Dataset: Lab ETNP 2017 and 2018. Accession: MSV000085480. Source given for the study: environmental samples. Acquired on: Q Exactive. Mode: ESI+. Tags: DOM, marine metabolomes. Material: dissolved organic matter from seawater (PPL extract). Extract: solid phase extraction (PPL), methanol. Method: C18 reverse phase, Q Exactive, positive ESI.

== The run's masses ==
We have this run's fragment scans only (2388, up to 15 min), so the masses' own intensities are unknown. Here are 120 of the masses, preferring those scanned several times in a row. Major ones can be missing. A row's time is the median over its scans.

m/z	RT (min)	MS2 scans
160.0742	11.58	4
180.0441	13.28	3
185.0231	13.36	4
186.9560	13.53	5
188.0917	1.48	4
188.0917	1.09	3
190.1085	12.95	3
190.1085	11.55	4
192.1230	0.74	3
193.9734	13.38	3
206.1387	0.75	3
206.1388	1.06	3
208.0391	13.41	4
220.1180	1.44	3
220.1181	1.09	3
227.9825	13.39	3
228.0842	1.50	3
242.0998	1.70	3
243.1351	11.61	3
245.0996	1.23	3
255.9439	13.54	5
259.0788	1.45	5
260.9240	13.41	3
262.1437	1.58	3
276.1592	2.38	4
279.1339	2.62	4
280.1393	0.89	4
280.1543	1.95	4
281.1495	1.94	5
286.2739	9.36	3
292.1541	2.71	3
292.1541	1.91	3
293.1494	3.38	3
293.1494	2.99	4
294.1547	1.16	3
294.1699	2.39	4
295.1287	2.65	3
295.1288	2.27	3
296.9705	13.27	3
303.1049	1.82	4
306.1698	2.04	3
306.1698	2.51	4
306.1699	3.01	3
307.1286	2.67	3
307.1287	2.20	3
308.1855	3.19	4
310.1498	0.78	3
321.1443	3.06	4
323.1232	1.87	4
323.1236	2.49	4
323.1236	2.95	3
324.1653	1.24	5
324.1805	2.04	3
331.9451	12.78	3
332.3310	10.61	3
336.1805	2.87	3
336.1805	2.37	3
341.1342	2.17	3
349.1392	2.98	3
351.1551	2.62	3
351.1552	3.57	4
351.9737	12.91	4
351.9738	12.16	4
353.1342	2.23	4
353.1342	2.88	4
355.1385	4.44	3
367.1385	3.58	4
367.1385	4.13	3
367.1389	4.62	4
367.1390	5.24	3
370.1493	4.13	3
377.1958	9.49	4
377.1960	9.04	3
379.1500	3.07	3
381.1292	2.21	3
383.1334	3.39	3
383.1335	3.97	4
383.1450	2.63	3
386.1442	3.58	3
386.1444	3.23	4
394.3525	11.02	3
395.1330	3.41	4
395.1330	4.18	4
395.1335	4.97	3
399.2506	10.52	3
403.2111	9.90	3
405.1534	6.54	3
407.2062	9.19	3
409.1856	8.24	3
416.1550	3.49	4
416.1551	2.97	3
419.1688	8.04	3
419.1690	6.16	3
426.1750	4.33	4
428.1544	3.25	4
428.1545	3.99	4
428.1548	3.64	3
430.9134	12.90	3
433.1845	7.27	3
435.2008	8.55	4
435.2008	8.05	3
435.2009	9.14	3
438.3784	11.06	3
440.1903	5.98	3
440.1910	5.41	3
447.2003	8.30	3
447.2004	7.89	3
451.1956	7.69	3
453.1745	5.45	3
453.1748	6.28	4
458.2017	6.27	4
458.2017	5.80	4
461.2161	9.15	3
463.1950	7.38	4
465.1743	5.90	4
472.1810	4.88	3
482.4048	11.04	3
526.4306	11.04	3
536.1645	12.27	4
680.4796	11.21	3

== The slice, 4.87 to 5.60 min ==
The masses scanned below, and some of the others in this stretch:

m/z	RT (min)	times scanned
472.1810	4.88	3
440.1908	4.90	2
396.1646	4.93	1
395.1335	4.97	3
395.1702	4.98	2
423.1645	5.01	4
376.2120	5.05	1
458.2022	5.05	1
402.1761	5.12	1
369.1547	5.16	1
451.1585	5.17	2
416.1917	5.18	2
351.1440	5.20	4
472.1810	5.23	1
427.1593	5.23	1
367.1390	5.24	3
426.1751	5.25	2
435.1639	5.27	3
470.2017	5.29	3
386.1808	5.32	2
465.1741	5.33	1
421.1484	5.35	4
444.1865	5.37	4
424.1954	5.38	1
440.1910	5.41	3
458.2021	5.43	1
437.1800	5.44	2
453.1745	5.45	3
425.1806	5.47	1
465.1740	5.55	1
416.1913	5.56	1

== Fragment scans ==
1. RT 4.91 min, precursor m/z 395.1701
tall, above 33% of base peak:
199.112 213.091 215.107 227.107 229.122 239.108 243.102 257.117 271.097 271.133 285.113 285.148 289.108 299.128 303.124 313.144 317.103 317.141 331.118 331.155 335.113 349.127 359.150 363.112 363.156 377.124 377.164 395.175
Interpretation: Ion C20H27O8+, likely [M+H]+ of C20H26O8; structure open. Estimated probability 0.93.
Peak assignments:
  199.112 C14H15O+
  213.091 C14H13O2+
  215.107 C14H15O2+
  227.107 C15H15O2+
  229.122 C15H17O2+
  243.102 C15H15O3+
  257.117 C16H17O3+
  271.133 C17H19O3+
  285.113 C17H17O4+
  285.148 C18H21O3+
  289.108 C16H17O5+
  299.128 C18H19O4+
  313.144 C19H21O4+
  317.103 C17H17O6+
  331.118 C18H19O6+
  331.155 C19H23O5+ loss of CH2O2 + H2O
  335.113 C17H19O7+ loss of C3H8O

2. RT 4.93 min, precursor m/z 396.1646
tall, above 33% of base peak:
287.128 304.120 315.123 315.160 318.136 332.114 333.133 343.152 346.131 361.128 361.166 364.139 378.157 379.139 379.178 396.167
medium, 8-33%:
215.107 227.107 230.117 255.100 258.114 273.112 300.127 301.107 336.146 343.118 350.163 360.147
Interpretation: Best ion formula, uncertain: C19H26NO8+.

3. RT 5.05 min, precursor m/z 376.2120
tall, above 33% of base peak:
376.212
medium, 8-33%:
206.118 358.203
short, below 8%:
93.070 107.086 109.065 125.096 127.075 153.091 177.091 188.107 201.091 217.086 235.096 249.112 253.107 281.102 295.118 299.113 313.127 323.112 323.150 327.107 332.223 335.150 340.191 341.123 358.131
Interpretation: Ion C21H30NO5+, likely [M+H]+ of C21H29NO5; structure open. Estimated probability 0.75.
Peak assignments:
  93.070 C7H9+
  107.086 C8H11+
  109.065 C7H9O+
  125.096 C8H13O+
  127.075 C7H11O2+
  153.091 C9H13O2+
  177.091 C11H13O2+
  188.107 C12H14NO+
  201.091 C13H13O2+
  206.118 C12H16NO2+
  217.086 C13H13O3+
  235.096 C13H15O4+
  249.112 C14H17O4+
  253.107 C13H17O5+
  332.223 C20H30NO3+ loss of CO2
  340.191 C21H26NO3+ loss of 2 H2O
  376.212 C21H30NO5+ precursor

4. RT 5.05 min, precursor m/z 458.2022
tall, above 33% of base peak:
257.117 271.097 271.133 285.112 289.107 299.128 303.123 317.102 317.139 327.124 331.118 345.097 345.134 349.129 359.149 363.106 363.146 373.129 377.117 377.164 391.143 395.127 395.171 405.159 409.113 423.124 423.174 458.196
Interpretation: Composition C21H32NO10+; not identified further. This scan alone may not settle the call.

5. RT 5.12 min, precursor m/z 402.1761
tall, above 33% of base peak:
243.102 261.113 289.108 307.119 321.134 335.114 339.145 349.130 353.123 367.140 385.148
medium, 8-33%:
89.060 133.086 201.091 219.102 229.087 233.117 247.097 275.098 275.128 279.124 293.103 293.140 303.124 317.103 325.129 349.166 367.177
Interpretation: Ion C18H28NO9+, likely [M+NH4]+ of C18H24O9; structure open.

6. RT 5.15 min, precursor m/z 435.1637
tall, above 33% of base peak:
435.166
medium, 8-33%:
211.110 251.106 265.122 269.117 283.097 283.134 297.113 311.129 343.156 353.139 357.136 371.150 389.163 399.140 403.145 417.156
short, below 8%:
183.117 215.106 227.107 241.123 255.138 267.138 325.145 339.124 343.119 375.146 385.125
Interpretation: Ion C22H27O9+, likely [M+H]+ of C22H26O9; structure open. This scan alone may not settle the call. Estimated probability 0.76.
Peak assignments:
  183.117 C14H15+
  215.106 C14H15O2+
  227.107 C15H15O2+
  241.123 C16H17O2+
  251.106 C17H15O2+
  255.138 C17H19O2+
  265.122 C18H17O2+
  267.138 C18H19O2+
  269.117 C17H17O3+
  283.097 C17H15O4+
  283.134 C18H19O3+
  297.113 C18H17O4+
  311.129 C19H19O4+
  353.139 C21H21O5+
  371.150 C21H23O6+ loss of CH2O2 + H2O
  417.156 C22H25O8+ loss of H2O
  435.166 C22H27O9+ precursor

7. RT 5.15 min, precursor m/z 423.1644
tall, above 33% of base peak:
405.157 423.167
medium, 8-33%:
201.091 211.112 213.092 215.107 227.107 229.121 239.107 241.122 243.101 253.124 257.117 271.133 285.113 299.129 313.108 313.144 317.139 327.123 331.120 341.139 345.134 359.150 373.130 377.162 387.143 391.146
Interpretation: Ion C21H27O9+, likely [M+H]+ of C21H26O9; structure open. Estimated probability 0.88.
Peak assignments:
  201.091 C13H13O2+
  211.112 C15H15O+
  213.092 C14H13O2+
  215.107 C14H15O2+
  227.107 C15H15O2+
  229.121 C15H17O2+
  239.107 C16H15O2+
  241.122 C16H17O2+
  243.101 C15H15O3+
  257.117 C16H17O3+
  271.133 C17H19O3+
  285.113 C17H17O4+
  299.129 C18H19O4+
  313.108 C18H17O5+
  313.144 C19H21O4+
  317.139 C18H21O5+
  327.123 C19H19O5+
  341.139 C20H21O5+
  359.150 C20H23O6+ loss of CH2O2 + H2O
  387.143 C21H23O7+ loss of 2 H2O
  423.167 C21H27O9+ precursor

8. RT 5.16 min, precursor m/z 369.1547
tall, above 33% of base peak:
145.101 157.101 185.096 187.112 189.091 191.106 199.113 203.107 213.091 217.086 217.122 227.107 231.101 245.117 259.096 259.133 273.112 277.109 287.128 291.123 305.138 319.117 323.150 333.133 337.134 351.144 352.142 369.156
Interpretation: Ion C18H25O8+, likely [M+H]+ of C18H24O8; structure open. Estimated probability 0.89.
Peak assignments:
  145.101 C11H13+
  157.101 C12H13+
  185.096 C13H13O+
  187.112 C13H15O+
  189.091 C12H13O2+
  191.106 C12H15O2+
  199.113 C14H15O+
  203.107 C13H15O2+
  217.086 C13H13O3+
  217.122 C14H17O2+
  227.107 C15H15O2+
  231.101 C14H15O3+
  245.117 C15H17O3+
  259.096 C15H15O4+
  259.133 C16H19O3+
  273.112 C16H17O4+
  287.128 C17H19O4+
  291.123 C16H19O5+ loss of C2H6O3
  305.138 C17H21O5+ loss of CH2O2 + H2O
  333.133 C18H21O6+ loss of 2 H2O
  351.144 C18H23O7+ loss of H2O
  369.156 C18H25O8+ precursor

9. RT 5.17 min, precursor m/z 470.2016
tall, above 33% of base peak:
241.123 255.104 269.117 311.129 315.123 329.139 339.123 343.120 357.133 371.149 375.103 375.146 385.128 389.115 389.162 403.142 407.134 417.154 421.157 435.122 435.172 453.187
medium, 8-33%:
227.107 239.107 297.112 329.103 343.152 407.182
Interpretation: Composition C22H32NO10+; not identified further. This scan alone may not settle the call.

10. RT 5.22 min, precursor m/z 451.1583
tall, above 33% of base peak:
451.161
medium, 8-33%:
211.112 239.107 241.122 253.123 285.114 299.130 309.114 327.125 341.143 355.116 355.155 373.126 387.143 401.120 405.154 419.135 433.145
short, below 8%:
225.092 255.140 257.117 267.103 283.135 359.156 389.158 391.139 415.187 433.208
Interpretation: Reads as metal adduct ion. Estimated probability 0.66.

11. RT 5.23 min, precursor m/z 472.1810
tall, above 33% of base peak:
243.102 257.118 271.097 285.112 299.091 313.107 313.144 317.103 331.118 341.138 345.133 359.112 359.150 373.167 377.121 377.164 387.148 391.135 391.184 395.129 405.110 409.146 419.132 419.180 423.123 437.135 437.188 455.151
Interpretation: Ion C21H30NO11+, likely [M+NH4]+ of C21H26O11; structure open.

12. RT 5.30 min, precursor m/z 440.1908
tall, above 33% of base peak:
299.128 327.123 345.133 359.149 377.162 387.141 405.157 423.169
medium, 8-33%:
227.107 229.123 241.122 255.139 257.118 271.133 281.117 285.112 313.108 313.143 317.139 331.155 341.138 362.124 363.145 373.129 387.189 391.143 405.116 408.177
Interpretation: Composition C21H30NO9+; not identified further. Estimated probability 0.99.
Peak assignments:
  227.107 C15H15O2+
  229.123 C15H17O2+
  241.122 C16H17O2+
  257.118 C16H17O3+
  271.133 C17H19O3+
  281.117 C18H17O3+
  299.128 C18H19O4+
  313.108 C18H17O5+
  313.143 C19H21O4+
  317.139 C18H21O5+
  327.123 C19H19O5+
  341.138 C20H21O5+
  345.133 C19H21O6+
  359.149 C20H23O6+
  362.124 C18H20NO7+
  387.189 C18H29NO8+•

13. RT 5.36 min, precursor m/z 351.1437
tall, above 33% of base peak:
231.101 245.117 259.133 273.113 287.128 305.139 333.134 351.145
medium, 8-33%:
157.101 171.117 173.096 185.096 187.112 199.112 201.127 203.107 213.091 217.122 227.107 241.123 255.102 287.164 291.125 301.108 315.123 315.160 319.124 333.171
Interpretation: Ion C18H23O7+, likely [M+H]+ of C18H22O7; structure open. Estimated probability 0.95.
Peak assignments:
  157.101 C12H13+
  171.117 C13H15+
  173.096 C12H13O+
  185.096 C13H13O+
  187.112 C13H15O+
  199.112 C14H15O+
  201.127 C14H17O+
  203.107 C13H15O2+
  213.091 C14H13O2+
  217.122 C14H17O2+
  227.107 C15H15O2+
  231.101 C14H15O3+
  241.123 C16H17O2+
  245.117 C15H17O3+
  255.102 C16H15O3+
  259.133 C16H19O3+ loss of C2H4O4
  273.113 C16H17O4+ loss of C2H6O3
  287.128 C17H19O4+ loss of CH2O2 + H2O
  305.139 C17H21O5+ loss of CH2O2
  315.123 C18H19O5+ loss of 2 H2O
  351.145 C18H23O7+ precursor

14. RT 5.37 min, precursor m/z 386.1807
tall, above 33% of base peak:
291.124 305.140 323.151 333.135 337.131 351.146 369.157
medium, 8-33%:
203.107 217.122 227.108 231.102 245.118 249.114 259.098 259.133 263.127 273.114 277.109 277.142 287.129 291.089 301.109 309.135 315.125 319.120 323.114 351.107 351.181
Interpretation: Composition C18H28NO8+; not identified further. This scan alone may not settle the call.

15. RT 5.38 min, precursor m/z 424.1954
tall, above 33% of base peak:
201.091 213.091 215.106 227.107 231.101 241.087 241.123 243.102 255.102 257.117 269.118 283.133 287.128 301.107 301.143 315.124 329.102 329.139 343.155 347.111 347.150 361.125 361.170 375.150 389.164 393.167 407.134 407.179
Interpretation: Reads as calcium adduct ion (CaC15H37O9Na+). Estimated probability 0.52.

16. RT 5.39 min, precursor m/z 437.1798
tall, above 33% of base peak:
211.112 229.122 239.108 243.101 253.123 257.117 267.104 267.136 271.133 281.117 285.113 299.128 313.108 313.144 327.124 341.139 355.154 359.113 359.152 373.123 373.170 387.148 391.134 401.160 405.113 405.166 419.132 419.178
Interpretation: Composition C22H29O9+; not identified further. This scan alone may not settle the call. Estimated probability 0.95.
Peak assignments:
  211.112 C15H15O+
  229.122 C15H17O2+
  243.101 C15H15O3+
  253.123 C17H17O2+
  257.117 C16H17O3+
  271.133 C17H19O3+
  285.113 C17H17O4+
  299.128 C18H19O4+
  313.144 C19H21O4+
  341.139 C20H21O5+
  355.154 C21H23O5+
  359.113 C19H19O7+
  401.160 C22H25O7+ loss of 2 H2O

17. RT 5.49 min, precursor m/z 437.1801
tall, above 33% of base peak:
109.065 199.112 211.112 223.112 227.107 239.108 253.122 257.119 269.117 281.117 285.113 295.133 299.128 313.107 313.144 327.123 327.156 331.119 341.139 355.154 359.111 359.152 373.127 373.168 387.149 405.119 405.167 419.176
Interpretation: Ion C22H29O9+, likely [M+H]+ of C22H28O9; structure open. Estimated probability 0.91.
Peak assignments:
  109.065 C7H9O+
  199.112 C14H15O+
  211.112 C15H15O+
  223.112 C16H15O+
  227.107 C15H15O2+
  239.108 C16H15O2+
  253.122 C17H17O2+
  269.117 C17H17O3+
  285.113 C17H17O4+
  295.133 C19H19O3+
  299.128 C18H19O4+
  313.144 C19H21O4+
  327.123 C19H19O5+
  331.119 C18H19O6+
  341.139 C20H21O5+
  355.154 C21H23O5+

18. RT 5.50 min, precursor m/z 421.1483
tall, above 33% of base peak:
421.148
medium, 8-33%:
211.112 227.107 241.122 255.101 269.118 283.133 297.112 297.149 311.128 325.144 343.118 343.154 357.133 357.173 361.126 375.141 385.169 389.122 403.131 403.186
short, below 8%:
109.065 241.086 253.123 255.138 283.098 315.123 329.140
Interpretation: Best ion formula, uncertain: C21H25O9+. May be an in-source fragment. Estimated probability 0.87.
Peak assignments:
  109.065 C7H9O+
  211.112 C15H15O+
  227.107 C15H15O2+
  241.086 C15H13O3+
  241.122 C16H17O2+
  253.123 C17H17O2+
  255.101 C16H15O3+
  255.138 C17H19O2+
  269.118 C17H17O3+
  283.133 C18H19O3+
  297.112 C18H17O4+
  297.149 C19H21O3+
  311.128 C19H19O4+
  315.123 C18H19O5+
  325.144 C20H21O4+ loss of CH4O5
  343.118 C19H19O6+ loss of C2H6O3
  343.154 C20H23O5+ loss of CH2O4
  357.133 C20H21O6+ loss of CH2O2 + H2O
  389.122 C20H21O8+ loss of CH4O
  421.148 C21H25O9+ precursor

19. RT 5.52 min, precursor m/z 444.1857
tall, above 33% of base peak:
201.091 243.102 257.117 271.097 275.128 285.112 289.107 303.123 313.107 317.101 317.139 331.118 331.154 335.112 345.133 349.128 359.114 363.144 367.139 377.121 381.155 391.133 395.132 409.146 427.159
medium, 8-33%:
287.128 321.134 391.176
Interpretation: Ion C20H30NO10+, likely [M+NH4]+ of C20H26O10; structure open. Estimated probability 0.97.
Peak assignments:
  201.091 C13H13O2+
  243.102 C15H15O3+
  275.128 C16H19O4+
  285.112 C17H17O4+
  287.128 C17H19O4+
  303.123 C17H19O5+
  313.107 C18H17O5+
  317.101 C17H17O6+
  317.139 C18H21O5+
  321.134 C17H21O6+
  331.118 C18H19O6+
  331.154 C19H23O5+
  335.112 C17H19O7+
  345.133 C19H21O6+
  349.128 C18H21O7+
  363.144 C19H23O7+
  367.139 C18H23O8+ loss of C2H7NO2
  381.155 C19H25O8+ loss of CH5NO2
  427.159 C20H27O10+ loss of NH3

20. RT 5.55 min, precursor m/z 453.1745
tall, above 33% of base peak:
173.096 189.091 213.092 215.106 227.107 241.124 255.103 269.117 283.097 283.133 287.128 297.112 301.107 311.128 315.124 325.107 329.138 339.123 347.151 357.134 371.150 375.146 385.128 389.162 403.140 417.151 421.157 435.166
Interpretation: Ion C22H29O10+, likely [M+H]+ of C22H28O10; structure open. Estimated probability 0.83.
Peak assignments:
  173.096 C12H13O+
  189.091 C12H13O2+
  213.092 C14H13O2+
  215.106 C14H15O2+
  227.107 C15H15O2+
  269.117 C17H17O3+
  283.133 C18H19O3+
  287.128 C17H19O4+
  301.107 C17H17O5+
  311.128 C19H19O4+
  325.107 C19H17O5+
  329.138 C19H21O5+
  339.123 C20H19O5+
  357.134 C20H21O6+
  385.128 C21H21O7+
  435.166 C22H27O9+ loss of H2O

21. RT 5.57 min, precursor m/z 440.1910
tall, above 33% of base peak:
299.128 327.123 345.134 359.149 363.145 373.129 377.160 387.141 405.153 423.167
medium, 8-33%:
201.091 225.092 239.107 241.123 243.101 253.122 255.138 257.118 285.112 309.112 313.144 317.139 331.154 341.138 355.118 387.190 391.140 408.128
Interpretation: Composition C21H30NO9+; not identified further. Estimated probability 1.00.
Peak assignments:
  201.091 C13H13O2+
  239.107 C16H15O2+
  241.123 C16H17O2+
  243.101 C15H15O3+
  255.138 C17H19O2+
  257.118 C16H17O3+
  299.128 C18H19O4+
  309.112 C19H17O4+
  313.144 C19H21O4+
  317.139 C18H21O5+
  327.123 C19H19O5+
  331.154 C19H23O5+
  341.138 C20H21O5+
  345.134 C19H21O6+
  355.118 C20H19O6+
  359.149 C20H23O6+
  363.145 C19H23O7+ loss of C2H7NO2
  373.129 C20H21O7+
  377.160 C20H25O7+ loss of CH5NO2
  387.190 C18H29NO8+•
  391.140 C20H23O8+

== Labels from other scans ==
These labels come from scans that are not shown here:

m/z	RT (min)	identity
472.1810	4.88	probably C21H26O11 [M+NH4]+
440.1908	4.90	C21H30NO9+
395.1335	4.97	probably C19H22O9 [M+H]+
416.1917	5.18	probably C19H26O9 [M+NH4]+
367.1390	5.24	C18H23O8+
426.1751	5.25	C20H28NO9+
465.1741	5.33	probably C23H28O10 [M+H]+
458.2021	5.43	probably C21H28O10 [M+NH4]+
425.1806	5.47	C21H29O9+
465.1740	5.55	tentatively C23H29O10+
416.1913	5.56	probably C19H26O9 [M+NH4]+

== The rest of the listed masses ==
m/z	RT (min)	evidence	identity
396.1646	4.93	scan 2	tentatively C19H26NO8+
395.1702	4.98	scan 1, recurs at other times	probably C20H26O8 [M+H]+ (perhaps background, or a peak's tail)
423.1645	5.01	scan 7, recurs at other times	probably C21H26O9 [M+H]+ (perhaps background, or a peak's tail)
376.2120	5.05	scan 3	probably C21H29NO5 [M+H]+
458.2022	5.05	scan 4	probably C21H32NO10+
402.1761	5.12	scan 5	probably C18H24O9 [M+NH4]+
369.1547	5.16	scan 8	probably C18H24O8 [M+H]+
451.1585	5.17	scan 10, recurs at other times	probably a metal adduct ion (perhaps background, or a peak's tail)
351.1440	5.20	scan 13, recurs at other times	probably C18H22O7 [M+H]+ (perhaps background, or a peak's tail)
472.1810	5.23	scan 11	probably C21H26O11 [M+NH4]+
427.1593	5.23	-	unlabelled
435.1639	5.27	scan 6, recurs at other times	probably C22H26O9 [M+H]+ (perhaps background, or a peak's tail)
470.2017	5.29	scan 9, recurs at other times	probably C22H32NO10+ (perhaps background, or a peak's tail)
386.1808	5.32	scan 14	probably C18H28NO8+
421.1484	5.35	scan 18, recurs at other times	tentatively C21H25O9+ (perhaps background, or a peak's tail)
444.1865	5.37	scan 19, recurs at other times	probably C20H26O10 [M+NH4]+ (perhaps background, or a peak's tail)
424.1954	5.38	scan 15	probably a calcium adduct ion
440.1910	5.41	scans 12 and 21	C21H30NO9+
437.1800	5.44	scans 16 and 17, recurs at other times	probably C22H28O9 [M+H]+ (perhaps background, or a peak's tail)
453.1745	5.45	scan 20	probably C22H28O10 [M+H]+